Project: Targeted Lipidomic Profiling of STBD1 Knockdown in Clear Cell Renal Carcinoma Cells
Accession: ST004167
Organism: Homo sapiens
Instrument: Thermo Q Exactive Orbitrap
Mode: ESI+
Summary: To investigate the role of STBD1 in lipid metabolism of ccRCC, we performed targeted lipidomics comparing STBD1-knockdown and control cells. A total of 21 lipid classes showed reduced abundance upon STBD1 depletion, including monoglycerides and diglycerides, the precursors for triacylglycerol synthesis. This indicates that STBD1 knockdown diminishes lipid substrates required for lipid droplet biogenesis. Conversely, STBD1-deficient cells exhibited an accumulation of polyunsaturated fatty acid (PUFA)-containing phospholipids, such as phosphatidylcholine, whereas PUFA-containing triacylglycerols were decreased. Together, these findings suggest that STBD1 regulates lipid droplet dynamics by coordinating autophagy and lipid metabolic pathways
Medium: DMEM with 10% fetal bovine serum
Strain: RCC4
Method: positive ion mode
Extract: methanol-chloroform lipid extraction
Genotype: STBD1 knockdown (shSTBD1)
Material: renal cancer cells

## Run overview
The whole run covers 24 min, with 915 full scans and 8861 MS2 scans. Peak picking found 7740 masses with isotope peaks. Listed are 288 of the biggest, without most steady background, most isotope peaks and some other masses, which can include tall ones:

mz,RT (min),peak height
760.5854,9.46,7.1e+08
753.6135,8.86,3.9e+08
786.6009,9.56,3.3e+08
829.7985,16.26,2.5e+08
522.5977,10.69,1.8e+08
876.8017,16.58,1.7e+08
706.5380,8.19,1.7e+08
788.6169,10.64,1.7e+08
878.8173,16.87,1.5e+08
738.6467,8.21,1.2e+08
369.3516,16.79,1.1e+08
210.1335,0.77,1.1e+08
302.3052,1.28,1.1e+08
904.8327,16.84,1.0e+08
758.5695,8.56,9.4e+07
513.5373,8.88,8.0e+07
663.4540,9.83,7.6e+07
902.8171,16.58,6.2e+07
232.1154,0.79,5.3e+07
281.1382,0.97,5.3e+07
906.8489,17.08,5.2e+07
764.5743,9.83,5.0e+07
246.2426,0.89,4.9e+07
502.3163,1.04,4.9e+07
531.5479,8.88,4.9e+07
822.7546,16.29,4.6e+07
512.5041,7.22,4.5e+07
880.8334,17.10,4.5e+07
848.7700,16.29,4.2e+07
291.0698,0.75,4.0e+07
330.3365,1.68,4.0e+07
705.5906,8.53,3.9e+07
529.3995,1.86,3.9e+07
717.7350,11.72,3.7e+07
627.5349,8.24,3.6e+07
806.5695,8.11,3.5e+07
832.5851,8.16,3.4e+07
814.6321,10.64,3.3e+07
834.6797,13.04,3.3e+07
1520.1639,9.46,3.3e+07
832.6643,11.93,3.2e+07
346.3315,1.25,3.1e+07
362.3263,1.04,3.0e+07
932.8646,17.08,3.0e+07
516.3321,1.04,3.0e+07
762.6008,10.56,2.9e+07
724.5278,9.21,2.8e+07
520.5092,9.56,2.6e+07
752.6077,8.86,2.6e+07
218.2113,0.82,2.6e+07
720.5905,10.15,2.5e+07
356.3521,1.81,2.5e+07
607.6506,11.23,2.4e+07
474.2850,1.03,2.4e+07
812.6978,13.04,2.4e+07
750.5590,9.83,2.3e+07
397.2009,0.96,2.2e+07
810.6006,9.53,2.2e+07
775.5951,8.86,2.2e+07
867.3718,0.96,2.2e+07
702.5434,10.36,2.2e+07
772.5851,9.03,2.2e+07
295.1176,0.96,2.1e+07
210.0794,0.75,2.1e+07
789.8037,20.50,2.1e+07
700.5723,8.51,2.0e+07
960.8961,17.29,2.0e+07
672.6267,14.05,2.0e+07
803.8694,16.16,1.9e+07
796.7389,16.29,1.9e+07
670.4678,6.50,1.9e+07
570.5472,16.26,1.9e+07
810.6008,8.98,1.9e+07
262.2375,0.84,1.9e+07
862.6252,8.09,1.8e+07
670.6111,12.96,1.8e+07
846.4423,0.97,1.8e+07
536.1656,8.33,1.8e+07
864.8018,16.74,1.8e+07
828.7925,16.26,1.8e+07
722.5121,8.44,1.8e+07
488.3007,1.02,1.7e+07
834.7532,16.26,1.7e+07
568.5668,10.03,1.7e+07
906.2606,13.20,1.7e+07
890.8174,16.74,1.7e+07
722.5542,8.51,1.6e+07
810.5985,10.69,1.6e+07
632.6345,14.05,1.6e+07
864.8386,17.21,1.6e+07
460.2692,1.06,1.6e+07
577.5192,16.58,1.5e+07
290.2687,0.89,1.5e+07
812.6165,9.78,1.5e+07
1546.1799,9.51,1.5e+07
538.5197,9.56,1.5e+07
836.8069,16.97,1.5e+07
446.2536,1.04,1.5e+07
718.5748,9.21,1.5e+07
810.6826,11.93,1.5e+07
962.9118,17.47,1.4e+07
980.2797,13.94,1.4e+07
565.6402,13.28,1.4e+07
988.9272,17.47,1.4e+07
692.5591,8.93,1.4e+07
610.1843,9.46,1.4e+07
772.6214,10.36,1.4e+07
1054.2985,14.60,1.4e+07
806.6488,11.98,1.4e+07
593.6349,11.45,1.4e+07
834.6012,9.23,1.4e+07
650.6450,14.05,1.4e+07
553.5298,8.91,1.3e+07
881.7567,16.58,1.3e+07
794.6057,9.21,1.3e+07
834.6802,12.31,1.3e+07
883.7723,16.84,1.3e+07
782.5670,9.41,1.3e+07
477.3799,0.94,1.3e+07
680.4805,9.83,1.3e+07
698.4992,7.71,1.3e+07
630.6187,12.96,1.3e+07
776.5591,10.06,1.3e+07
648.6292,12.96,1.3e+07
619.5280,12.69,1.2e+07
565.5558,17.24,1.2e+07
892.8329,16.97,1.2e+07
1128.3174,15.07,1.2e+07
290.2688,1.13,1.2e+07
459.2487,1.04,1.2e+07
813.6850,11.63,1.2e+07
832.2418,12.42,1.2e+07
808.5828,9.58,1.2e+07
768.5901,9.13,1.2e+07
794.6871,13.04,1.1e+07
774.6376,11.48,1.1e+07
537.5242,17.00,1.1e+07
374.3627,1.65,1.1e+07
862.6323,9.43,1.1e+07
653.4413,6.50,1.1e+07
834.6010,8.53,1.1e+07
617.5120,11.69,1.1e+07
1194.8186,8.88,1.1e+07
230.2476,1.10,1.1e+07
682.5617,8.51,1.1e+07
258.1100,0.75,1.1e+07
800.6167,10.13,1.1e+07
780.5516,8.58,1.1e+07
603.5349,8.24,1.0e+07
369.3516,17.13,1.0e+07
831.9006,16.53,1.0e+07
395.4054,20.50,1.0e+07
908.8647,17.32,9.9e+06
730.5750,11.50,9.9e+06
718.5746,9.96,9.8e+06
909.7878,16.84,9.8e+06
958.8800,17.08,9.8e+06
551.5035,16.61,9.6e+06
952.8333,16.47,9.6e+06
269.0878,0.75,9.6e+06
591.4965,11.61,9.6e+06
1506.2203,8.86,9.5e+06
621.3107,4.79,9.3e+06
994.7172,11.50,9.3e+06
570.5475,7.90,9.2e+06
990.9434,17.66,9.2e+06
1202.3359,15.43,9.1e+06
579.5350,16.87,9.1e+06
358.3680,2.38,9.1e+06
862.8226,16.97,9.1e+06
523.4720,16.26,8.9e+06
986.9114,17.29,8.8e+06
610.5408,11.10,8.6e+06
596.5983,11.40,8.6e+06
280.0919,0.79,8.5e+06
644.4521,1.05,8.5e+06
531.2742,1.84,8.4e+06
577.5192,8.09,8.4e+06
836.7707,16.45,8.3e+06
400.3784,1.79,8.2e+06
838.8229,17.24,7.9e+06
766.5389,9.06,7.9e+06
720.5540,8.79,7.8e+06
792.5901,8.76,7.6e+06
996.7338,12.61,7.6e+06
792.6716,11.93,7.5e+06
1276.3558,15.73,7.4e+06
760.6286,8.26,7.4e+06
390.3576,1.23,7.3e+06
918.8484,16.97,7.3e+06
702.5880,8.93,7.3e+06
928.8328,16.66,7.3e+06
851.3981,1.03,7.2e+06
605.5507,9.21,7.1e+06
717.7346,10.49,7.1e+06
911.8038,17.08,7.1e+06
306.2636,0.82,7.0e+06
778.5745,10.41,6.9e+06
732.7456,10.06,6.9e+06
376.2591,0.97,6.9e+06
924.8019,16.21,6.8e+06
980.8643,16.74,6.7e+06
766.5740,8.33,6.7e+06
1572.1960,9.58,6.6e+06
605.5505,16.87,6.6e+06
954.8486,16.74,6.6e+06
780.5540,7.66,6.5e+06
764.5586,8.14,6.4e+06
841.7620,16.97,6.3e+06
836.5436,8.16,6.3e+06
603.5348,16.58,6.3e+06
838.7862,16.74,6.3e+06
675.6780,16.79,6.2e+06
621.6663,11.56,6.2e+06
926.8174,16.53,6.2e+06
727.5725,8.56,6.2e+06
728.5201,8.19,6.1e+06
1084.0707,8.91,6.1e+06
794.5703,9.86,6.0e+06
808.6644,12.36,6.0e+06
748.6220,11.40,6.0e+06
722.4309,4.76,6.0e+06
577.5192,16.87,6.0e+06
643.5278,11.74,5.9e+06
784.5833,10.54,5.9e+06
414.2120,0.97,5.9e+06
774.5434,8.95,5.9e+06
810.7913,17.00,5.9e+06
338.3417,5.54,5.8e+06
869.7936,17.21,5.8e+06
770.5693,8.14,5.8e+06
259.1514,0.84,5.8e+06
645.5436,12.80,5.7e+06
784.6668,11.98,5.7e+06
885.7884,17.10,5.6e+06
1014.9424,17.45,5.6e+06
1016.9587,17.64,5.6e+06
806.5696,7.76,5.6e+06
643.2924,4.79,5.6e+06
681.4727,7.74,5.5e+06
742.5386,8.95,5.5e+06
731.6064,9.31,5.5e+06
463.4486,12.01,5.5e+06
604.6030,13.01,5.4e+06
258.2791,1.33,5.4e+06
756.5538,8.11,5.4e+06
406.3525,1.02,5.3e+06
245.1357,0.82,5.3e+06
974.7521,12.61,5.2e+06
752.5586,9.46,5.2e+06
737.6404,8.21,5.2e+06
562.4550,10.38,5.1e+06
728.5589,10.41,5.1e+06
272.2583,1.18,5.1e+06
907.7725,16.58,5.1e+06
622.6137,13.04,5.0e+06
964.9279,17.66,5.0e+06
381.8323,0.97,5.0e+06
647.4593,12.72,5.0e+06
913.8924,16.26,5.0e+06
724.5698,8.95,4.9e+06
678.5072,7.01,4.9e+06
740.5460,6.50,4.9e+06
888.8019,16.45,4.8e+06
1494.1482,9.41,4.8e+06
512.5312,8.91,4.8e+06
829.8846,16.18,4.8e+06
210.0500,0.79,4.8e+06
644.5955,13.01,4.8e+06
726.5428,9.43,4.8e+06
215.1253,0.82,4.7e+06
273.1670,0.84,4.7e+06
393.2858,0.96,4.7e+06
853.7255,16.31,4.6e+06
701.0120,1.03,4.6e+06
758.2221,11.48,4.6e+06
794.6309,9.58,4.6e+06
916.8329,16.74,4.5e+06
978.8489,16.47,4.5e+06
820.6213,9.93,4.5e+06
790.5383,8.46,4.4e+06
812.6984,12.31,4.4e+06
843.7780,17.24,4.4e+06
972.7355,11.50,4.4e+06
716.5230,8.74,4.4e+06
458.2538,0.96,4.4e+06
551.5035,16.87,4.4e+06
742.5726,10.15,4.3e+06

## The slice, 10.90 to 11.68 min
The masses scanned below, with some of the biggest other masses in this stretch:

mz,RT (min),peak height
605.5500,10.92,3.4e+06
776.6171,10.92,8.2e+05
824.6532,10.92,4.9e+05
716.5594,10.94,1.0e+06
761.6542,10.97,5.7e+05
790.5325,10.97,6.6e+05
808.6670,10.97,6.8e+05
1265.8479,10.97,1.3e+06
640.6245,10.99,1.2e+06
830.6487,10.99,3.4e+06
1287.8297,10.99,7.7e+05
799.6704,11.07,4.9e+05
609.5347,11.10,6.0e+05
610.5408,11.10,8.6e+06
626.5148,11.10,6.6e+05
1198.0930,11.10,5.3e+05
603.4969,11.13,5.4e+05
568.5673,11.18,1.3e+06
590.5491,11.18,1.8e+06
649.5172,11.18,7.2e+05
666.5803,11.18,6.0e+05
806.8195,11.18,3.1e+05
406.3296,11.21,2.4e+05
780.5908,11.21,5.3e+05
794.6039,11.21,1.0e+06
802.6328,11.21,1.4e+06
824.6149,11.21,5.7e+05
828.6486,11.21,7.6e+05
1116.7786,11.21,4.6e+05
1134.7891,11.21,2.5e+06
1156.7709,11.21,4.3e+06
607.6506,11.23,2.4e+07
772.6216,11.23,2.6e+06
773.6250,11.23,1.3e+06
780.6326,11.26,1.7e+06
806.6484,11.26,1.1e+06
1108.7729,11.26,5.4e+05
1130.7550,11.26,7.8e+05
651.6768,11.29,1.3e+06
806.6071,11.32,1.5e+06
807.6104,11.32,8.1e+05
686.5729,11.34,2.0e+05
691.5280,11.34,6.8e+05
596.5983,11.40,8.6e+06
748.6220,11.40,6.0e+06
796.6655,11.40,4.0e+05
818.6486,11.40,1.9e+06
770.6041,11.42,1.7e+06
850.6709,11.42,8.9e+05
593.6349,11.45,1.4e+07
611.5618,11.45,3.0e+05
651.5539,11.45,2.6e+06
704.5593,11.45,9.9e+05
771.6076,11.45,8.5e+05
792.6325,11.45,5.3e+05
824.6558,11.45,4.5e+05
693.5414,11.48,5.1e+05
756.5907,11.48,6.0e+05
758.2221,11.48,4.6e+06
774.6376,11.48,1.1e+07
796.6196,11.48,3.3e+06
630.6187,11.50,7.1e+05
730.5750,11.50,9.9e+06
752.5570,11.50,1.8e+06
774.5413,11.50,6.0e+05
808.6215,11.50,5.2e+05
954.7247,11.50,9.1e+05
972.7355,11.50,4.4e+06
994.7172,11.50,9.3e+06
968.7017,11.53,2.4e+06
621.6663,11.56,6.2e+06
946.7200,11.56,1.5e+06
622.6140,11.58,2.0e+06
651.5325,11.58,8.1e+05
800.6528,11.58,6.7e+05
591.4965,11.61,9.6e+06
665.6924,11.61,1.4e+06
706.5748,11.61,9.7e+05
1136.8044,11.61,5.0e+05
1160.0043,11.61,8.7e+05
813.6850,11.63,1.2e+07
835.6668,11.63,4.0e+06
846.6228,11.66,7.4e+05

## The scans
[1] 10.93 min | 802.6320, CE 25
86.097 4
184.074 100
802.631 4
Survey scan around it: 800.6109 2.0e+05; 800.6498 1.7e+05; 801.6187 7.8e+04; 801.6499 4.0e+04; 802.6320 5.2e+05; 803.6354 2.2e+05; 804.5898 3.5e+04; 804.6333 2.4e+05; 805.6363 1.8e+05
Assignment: Lipid PC 37:1 (C45H88NO8P, [M+H]+); chains and positions are not fixed.
Assigned peaks: 802.631 precursor; 184.074 C5H15NO4P+; 86.097 C5H12N+

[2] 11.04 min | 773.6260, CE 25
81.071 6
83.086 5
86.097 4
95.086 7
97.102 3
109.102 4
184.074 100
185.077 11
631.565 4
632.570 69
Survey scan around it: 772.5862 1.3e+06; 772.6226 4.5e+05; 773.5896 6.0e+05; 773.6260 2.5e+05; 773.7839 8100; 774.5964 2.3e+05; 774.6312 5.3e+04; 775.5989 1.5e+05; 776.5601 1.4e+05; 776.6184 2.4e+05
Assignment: Likely the lipid PC O-36:2 (C44H86NO7P, [M+H]+). The selected precursor is its M+1 isotope peak. The spectrum may be mixed.

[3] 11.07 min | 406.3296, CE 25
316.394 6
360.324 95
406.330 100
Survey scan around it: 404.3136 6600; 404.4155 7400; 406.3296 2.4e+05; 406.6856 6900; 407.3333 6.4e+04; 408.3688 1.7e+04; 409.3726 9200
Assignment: Best ion formula, uncertain: C23H45NNaO3+. This scan alone may not settle the call.

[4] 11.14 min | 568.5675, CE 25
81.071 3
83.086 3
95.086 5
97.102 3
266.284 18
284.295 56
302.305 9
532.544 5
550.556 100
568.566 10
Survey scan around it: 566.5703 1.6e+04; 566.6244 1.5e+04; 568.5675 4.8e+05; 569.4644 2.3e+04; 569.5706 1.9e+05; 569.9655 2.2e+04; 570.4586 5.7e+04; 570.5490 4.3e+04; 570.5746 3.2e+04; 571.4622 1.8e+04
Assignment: Composition C36H74NO3+; not identified further.

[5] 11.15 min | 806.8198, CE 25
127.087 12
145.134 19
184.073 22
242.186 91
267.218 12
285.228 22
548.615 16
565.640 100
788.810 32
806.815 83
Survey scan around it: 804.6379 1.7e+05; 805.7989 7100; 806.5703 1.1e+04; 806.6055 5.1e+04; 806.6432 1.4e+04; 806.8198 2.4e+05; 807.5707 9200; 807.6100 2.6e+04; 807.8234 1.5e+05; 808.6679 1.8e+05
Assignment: Small ions: 127.087 C6H11N2O+. Formula: undetermined. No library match.

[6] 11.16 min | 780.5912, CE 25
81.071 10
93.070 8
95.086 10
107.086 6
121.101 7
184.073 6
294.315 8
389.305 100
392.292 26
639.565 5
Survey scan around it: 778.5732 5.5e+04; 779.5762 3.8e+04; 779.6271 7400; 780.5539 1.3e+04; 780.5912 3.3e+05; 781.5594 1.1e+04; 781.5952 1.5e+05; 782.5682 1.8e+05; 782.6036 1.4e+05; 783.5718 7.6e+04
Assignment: Composition C45H83NO7P+; not identified further.

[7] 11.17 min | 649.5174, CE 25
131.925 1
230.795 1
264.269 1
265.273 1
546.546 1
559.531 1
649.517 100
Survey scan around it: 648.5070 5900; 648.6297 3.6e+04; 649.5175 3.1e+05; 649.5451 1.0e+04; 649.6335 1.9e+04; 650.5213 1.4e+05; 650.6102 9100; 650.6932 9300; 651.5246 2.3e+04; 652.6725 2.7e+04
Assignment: Likely inorganic or metal-containing ion.

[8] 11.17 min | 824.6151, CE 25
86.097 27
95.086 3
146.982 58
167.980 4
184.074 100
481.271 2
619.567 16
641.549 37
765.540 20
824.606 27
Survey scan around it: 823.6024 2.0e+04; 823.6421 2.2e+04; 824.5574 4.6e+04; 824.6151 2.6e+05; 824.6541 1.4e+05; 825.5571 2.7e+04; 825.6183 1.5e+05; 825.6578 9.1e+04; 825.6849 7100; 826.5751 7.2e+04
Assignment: This mass peaks at the same time as that of scan 1, and together they fit one molecule, C45H88NO8P, as [M+H]+ there and [M+Na]+ here. The ion is then C45H88NNaO8P+.
Assigned peaks: 619.567 C38H76NaO4+; 146.982 C2H5NaO4P+; 86.097 C5H12N+

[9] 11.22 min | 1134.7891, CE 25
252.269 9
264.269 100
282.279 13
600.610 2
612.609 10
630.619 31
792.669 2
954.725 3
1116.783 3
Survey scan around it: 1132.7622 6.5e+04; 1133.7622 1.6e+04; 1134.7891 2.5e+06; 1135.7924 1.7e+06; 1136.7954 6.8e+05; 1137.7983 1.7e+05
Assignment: Composition C60H112NO18+; not identified further.

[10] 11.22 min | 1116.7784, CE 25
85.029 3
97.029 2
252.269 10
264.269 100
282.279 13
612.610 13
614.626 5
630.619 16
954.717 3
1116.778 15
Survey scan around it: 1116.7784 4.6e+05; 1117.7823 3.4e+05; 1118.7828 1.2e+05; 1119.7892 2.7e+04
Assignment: Comes out with scan 9, and the two masses fit one molecule, C60H111NO18, as [M+H]+ there and [M+H-H2O]+ here. The ion is then C60H110NO17+.

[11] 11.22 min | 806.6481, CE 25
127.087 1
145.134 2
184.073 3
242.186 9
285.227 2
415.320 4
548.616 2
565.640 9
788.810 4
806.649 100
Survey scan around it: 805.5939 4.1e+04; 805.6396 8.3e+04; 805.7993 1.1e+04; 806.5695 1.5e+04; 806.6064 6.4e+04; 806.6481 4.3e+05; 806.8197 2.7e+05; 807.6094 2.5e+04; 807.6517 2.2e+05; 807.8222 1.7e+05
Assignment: Composition C46H89NNaO8+; not identified further. Another ion of the same compound would help confirm this.

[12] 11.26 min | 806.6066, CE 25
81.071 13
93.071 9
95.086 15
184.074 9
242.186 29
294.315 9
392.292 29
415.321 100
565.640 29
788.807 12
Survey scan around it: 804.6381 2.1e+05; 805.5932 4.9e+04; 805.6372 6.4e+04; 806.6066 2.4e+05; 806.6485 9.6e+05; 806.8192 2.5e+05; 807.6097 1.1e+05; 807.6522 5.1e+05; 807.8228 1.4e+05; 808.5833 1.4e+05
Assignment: Composition C47H85NO7P+; not identified further. The spectrum may be mixed.

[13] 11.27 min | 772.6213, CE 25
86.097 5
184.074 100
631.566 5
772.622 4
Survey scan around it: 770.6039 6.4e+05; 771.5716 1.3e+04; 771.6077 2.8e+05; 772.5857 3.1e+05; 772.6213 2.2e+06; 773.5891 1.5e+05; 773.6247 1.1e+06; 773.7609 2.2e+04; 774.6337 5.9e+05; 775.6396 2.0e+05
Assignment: Lipid PC O-36:2 (C44H86NO7P, [M+H]+); chains and positions are not fixed.
Assigned peaks: 772.622 precursor; 184.074 C5H15NO4P+; 86.097 C5H12N+

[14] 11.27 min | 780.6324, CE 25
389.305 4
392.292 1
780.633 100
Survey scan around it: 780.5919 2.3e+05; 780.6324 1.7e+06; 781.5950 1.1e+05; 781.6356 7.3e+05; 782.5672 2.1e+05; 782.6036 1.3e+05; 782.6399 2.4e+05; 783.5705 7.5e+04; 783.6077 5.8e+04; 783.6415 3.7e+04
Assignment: Likely the lipid HexCer 38:0;O2 (C44H87NO8, [M+Na]+). Another ion of the same compound would help confirm this.
Assigned peaks: 780.633 precursor; 389.305 C23H42NaO3+

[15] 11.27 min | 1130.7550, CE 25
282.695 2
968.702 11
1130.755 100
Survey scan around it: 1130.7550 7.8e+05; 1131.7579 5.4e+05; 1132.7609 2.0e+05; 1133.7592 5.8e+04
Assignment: Best ion formula, uncertain: C58H109NNaO18+.

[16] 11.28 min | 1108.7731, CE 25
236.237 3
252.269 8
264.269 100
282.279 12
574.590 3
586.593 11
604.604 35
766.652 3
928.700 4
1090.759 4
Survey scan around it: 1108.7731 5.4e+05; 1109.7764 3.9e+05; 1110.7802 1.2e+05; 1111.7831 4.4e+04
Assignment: Composition C58H110NO18+; not identified further.

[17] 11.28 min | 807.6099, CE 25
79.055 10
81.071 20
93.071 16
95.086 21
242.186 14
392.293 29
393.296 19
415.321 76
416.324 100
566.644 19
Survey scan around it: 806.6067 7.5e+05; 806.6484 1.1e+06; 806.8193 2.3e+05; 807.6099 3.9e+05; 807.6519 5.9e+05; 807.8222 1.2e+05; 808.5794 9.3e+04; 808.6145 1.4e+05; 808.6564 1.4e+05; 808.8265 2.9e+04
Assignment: Composition C47H85NO7P+; not identified further. The selected precursor is its M+1 isotope peak. The spectrum may be mixed.

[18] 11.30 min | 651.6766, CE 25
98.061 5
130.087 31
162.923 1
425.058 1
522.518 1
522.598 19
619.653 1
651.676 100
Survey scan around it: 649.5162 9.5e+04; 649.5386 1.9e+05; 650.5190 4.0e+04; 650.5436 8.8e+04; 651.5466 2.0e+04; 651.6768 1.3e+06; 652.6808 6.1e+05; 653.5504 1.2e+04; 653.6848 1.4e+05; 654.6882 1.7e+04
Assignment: Small ions: 130.087 C6H12NO2+, 98.061 C5H8NO+. Formula: undetermined. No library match.

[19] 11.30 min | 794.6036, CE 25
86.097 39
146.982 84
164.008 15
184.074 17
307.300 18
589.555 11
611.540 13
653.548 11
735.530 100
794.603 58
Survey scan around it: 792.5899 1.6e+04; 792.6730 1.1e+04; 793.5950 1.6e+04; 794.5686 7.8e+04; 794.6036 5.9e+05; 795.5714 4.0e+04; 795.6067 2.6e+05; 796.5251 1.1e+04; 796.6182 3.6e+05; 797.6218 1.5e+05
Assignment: Comes out with scan 13, and the two masses fit one molecule, C44H86NO7P, as [M+H]+ there and [M+Na]+ here. The ion is then C44H86NNaO7P+.
Assigned peaks: 794.603 precursor; 611.540 C39H72NaO3+; 589.555 C37H74NaO3+; 307.300 C21H39O+; 164.008 C2H8NNaO4P+; 146.982 C2H5NaO4P+; 86.097 C5H12N+

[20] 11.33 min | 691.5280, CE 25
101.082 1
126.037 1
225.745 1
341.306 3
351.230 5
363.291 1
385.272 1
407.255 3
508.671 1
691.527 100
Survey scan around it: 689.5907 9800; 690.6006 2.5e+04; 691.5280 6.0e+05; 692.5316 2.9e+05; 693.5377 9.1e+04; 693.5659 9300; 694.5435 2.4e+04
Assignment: Best ion formula, uncertain: C43H72NaO5+. This scan alone may not settle the call.

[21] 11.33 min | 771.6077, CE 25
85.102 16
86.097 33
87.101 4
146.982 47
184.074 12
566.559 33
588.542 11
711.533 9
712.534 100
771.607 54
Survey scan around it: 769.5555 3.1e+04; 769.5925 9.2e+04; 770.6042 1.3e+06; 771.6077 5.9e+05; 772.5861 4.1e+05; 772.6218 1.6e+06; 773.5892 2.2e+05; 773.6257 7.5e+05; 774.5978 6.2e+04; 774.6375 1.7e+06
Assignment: Small ions: 86.097 C5H12N+, 85.102 C6H13+. Formula: undetermined. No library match.

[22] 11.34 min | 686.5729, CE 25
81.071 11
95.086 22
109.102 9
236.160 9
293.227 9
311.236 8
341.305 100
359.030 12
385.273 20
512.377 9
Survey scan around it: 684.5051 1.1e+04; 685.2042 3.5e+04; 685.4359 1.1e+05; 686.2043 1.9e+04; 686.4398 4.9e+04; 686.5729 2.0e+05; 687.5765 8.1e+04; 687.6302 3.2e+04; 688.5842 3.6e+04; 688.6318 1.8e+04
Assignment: Composition C43H76NO5+; not identified further.

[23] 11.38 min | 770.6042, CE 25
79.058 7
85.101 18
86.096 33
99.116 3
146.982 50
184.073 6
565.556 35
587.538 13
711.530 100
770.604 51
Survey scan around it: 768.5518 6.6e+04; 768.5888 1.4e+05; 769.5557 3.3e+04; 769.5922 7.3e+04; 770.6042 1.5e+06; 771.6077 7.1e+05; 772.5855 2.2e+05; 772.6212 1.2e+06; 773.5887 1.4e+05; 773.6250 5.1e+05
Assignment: Composition C42H86NNaO7P+; not identified further. Another ion of the same compound would help confirm this.

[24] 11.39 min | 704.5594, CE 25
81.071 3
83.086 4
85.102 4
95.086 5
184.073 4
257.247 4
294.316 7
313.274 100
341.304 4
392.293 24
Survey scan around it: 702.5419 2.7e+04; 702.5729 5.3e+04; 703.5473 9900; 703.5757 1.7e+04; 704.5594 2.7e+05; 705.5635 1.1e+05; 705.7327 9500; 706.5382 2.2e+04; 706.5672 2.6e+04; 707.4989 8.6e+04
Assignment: Composition C39H79NO7P+; not identified further.

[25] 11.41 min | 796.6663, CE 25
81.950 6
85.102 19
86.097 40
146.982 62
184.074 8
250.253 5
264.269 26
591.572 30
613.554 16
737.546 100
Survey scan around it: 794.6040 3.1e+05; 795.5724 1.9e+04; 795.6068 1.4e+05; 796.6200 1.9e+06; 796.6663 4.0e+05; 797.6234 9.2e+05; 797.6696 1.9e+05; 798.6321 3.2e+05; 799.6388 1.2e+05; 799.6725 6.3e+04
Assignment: Best ion formula, uncertain: C47H90NO8+. The spectrum may be mixed.

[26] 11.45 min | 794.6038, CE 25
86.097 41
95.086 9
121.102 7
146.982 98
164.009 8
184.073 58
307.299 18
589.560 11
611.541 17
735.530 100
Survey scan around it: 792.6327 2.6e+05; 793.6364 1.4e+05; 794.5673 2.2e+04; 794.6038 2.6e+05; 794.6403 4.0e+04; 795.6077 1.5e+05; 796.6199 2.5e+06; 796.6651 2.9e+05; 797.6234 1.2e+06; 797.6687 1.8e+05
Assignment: Elutes with scan 13, and the two masses fit one molecule, C44H86NO7P, as [M+H]+ there and [M+Na]+ here. That would make the ion C44H86NNaO7P+.
Assigned peaks: 611.541 C39H72NaO3+; 307.299 C19H40NaO+; 164.009 C2H8NNaO4P+; 146.982 C2H5NaO4P+; 121.102 C9H13+; 95.086 C7H11+; 86.097 C5H12N+

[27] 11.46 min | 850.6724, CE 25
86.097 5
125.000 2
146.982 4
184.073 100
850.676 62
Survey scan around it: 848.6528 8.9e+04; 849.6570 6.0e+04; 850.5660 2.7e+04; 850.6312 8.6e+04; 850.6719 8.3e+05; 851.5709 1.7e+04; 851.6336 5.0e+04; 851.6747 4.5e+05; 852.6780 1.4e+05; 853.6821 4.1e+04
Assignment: Likely the lipid PC O-42:5 (C50H92NO7P, [M+H]+).
Assigned peaks: 850.676 precursor; 184.073 C5H15NO4P+; 86.097 C5H12N+

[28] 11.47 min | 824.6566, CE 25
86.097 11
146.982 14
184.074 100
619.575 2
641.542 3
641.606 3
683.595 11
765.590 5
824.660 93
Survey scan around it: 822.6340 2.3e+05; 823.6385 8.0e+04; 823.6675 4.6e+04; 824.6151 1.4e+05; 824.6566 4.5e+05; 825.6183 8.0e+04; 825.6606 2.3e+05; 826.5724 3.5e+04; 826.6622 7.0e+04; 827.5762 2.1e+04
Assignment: Likely the lipid PC O-40:4 (C48H90NO7P, [M+H]+).
Assigned peaks: 824.660 precursor; 184.074 C5H15NO4P+; 86.097 C5H12N+

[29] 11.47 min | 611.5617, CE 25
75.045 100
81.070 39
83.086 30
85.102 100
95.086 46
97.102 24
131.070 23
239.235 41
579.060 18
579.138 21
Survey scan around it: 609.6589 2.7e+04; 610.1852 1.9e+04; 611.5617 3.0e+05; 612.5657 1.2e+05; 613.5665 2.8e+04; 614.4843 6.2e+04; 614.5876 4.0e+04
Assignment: Best ion formula, uncertain: C38H75O5+.
Assigned peaks: 131.070 C6H11O3+; 97.102 C7H13+; 95.086 C7H11+; 85.102 C6H13+; 83.086 C6H11+; 81.070 C6H9+; 75.045 C3H7O2+

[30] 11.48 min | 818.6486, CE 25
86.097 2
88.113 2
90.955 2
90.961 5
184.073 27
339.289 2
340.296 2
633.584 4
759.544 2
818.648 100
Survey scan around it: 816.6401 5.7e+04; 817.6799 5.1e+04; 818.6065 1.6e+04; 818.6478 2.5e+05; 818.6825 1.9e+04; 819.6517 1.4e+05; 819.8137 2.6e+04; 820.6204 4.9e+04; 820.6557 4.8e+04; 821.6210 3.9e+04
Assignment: Small ions: 88.113 C5H14N+, 86.097 C5H12N+. Formula: undetermined. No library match.

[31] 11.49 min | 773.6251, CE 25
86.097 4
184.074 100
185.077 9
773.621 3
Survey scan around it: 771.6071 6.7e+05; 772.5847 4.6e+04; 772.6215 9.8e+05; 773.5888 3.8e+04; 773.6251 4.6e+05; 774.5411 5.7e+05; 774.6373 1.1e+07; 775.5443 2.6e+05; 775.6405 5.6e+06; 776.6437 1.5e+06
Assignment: Likely the lipid PC O-36:2 (C44H86NO7P, [M+H]+). The selected precursor is its M+1 isotope peak.

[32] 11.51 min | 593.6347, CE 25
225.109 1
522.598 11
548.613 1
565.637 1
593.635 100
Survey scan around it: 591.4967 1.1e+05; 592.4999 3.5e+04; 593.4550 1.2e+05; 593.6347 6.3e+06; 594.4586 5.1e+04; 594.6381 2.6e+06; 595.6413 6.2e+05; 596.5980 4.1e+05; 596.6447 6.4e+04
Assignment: Best ion formula, uncertain: C39H81N2O+.

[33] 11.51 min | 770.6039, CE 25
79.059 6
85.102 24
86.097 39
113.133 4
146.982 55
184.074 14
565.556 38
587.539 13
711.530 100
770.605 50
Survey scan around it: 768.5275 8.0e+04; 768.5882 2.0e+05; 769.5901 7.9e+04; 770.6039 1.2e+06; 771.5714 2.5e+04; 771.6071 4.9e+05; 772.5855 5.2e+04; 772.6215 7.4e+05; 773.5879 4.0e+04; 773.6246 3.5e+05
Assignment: Composition C42H86NNaO7P+; not identified further. Class: Glycerophospholipids. Another ion of the same compound would help confirm this.
Assigned peaks: 770.605 precursor; 587.539 C37H72NaO3+; 146.982 C2H5NaO4P+; 86.097 C5H12N+; 85.102 C6H13+

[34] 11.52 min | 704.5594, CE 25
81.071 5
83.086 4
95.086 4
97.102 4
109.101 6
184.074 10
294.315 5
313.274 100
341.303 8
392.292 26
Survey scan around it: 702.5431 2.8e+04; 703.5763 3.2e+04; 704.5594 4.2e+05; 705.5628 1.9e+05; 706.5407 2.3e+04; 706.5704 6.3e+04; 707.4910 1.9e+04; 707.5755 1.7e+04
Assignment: Composition C39H79NO7P+; not identified further.

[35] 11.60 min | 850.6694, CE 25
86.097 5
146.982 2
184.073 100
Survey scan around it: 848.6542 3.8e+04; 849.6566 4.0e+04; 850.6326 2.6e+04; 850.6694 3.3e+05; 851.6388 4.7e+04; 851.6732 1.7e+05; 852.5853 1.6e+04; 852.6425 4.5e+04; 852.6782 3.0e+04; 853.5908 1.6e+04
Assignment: Likely the lipid PC O-42:5 (C50H92NO7P, [M+H]+).
Assigned peaks: 184.073 C5H15NO4P+; 86.097 C5H12N+

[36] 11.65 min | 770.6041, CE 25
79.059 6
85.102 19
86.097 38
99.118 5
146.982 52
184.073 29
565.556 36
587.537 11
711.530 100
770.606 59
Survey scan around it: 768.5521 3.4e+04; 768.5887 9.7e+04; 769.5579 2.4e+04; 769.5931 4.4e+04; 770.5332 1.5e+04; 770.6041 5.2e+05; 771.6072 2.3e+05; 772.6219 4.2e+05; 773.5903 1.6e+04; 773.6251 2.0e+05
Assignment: Composition C42H86NNaO7P+; not identified further. Another ion of the same compound would help confirm this.

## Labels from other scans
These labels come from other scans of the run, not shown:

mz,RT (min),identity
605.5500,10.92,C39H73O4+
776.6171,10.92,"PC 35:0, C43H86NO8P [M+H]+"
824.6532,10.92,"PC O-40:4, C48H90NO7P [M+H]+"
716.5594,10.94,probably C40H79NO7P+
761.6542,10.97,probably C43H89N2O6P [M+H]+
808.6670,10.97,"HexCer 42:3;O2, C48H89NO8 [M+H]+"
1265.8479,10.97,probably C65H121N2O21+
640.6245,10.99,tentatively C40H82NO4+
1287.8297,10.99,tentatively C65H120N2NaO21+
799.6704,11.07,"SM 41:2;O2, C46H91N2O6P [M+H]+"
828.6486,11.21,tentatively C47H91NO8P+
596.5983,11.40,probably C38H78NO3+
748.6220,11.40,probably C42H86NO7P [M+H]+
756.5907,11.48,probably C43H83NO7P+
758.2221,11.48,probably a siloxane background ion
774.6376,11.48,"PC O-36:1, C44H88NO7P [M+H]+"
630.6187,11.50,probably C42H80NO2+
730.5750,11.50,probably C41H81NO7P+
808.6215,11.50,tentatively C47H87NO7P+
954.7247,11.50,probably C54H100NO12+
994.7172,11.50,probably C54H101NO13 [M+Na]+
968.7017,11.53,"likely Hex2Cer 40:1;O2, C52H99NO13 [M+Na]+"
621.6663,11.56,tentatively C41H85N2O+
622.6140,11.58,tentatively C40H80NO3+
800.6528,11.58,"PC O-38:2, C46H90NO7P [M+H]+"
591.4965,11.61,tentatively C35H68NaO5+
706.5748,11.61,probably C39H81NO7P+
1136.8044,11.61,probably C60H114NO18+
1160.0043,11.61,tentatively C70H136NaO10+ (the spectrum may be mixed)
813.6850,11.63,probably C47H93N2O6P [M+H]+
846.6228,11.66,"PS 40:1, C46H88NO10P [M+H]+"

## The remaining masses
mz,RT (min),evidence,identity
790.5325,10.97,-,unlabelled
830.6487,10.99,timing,probably [M+Na]+ of the molecule that gives 808.6670 (HexCer 42:3;O2)
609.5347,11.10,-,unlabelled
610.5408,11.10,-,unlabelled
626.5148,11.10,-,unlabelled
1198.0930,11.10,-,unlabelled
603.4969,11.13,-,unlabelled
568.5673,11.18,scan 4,probably C36H74NO3+
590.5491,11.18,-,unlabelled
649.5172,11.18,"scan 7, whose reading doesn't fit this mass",unlabelled
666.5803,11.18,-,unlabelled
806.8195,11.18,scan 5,unlabelled
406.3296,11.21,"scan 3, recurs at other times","tentatively C23H45NNaO3+ (perhaps background, or a peak's tail)"
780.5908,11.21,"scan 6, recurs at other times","probably C45H83NO7P+ (perhaps background, or a peak's tail)"
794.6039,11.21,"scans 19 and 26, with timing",probably [M+Na]+ of the molecule that gives 772.6216 (PC O-36:2)
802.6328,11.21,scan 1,"PC 37:1, C45H88NO8P [M+H]+"
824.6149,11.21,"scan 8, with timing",probably [M+Na]+ of the molecule that gives 802.6328 (PC 37:1)
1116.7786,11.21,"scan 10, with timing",probably [M+H-H2O]+ of the molecule that gives 1134.7891 (C60H111NO18)
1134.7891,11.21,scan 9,"probably C60H112NO18+, which with 1156.7709 and 1116.7786 fits [M+H]+ of C60H111NO18"
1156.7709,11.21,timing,probably [M+Na]+ of the molecule that gives 1134.7891 (C60H111NO18)
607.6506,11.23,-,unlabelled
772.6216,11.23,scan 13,"PC O-36:2, C44H86NO7P [M+H]+"
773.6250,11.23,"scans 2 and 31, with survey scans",probably an isotope peak of 772.6216
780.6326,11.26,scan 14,"likely HexCer 38:0;O2, C44H87NO8 [M+Na]+"
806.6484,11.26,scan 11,probably C46H89NNaO8+
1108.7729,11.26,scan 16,probably C58H110NO18+
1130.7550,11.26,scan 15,tentatively C58H109NNaO18+
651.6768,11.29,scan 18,unlabelled
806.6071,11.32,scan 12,probably C47H85NO7P+ (the spectrum may be mixed)
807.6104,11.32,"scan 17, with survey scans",probably an isotope peak of 806.6071
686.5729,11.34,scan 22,probably C43H76NO5+
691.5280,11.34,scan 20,tentatively C43H72NaO5+
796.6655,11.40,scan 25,tentatively C47H90NO8+ (the spectrum may be mixed)
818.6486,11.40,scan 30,unlabelled
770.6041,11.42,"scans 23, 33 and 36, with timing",probably [M+Na]+ of the molecule that gives 748.6220 (C42H86NO7P)
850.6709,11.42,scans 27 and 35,"likely PC O-42:5, C50H92NO7P [M+H]+"
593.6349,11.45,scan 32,tentatively C39H81N2O+
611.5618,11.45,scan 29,tentatively C38H75O5+
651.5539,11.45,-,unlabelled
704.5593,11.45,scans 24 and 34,probably C39H79NO7P+
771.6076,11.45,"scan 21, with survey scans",probably an isotope peak of 770.6041
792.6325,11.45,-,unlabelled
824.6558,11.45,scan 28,"likely PC O-40:4, C48H90NO7P [M+H]+"
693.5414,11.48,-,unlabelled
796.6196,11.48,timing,probably [M+Na]+ of the molecule that gives 774.6376 (PC O-36:1)
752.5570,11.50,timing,probably [M+Na]+ of the molecule that gives 730.5750 (C41H80NO7P)
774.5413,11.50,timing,probably [M+2Na-H]+ of the molecule that gives 730.5750 (C41H80NO7P)
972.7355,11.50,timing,probably [M+H]+ of the molecule that gives 994.7172 (C54H101NO13)
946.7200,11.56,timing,probably [M+H]+ of the molecule that gives 968.7017 (likely Hex2Cer 40:1;O2)
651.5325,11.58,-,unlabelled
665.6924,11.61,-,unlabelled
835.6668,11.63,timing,probably [M+Na]+ of the molecule that gives 813.6850 (C47H93N2O6P)

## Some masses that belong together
- At 10.97 min, 2 masses probably come from one molecule, HexCer 42:3;O2 (C48H89NO8): 808.6670 [M+H]+ and 830.6487 [M+Na]+.
- At 11.21 min, 2 masses probably come from one molecule, PC 37:1 (C45H88NO8P): 802.6328 [M+H]+ and 824.6149 [M+Na]+.
- At 11.21 min, 3 masses probably come from one molecule, C60H111NO18: 1134.7891 [M+H]+, 1156.7709 [M+Na]+ and 1116.7786 [M+H-H2O]+.
- At 11.23 min, 2 masses probably come from one molecule, PC O-36:2 (C44H86NO7P): 772.6216 [M+H]+ and 794.6039 [M+Na]+.
- At 11.40 min, 2 masses probably come from one molecule, C42H86NO7P: 748.6220 [M+H]+ and 770.6041 [M+Na]+.
- At 11.48 min, 2 masses probably come from one molecule, PC O-36:1 (C44H88NO7P): 774.6376 [M+H]+ and 796.6196 [M+Na]+.
- At 11.50 min, 2 masses probably come from one molecule, C54H101NO13: 994.7172 [M+Na]+ and 972.7355 [M+H]+.
- At 11.50 min, 3 masses probably come from one molecule, C41H80NO7P: 730.5750 [M+H]+, 752.5570 [M+Na]+ and 774.5413 [M+2Na-H]+.
- At 11.53 min, 2 masses probably come from one molecule, likely Hex2Cer 40:1;O2 (C52H99NO13): 968.7017 [M+Na]+ and 946.7200 [M+H]+.
- At 11.63 min, 2 masses probably come from one molecule, C47H93N2O6P: 813.6850 [M+H]+ and 835.6668 [M+Na]+.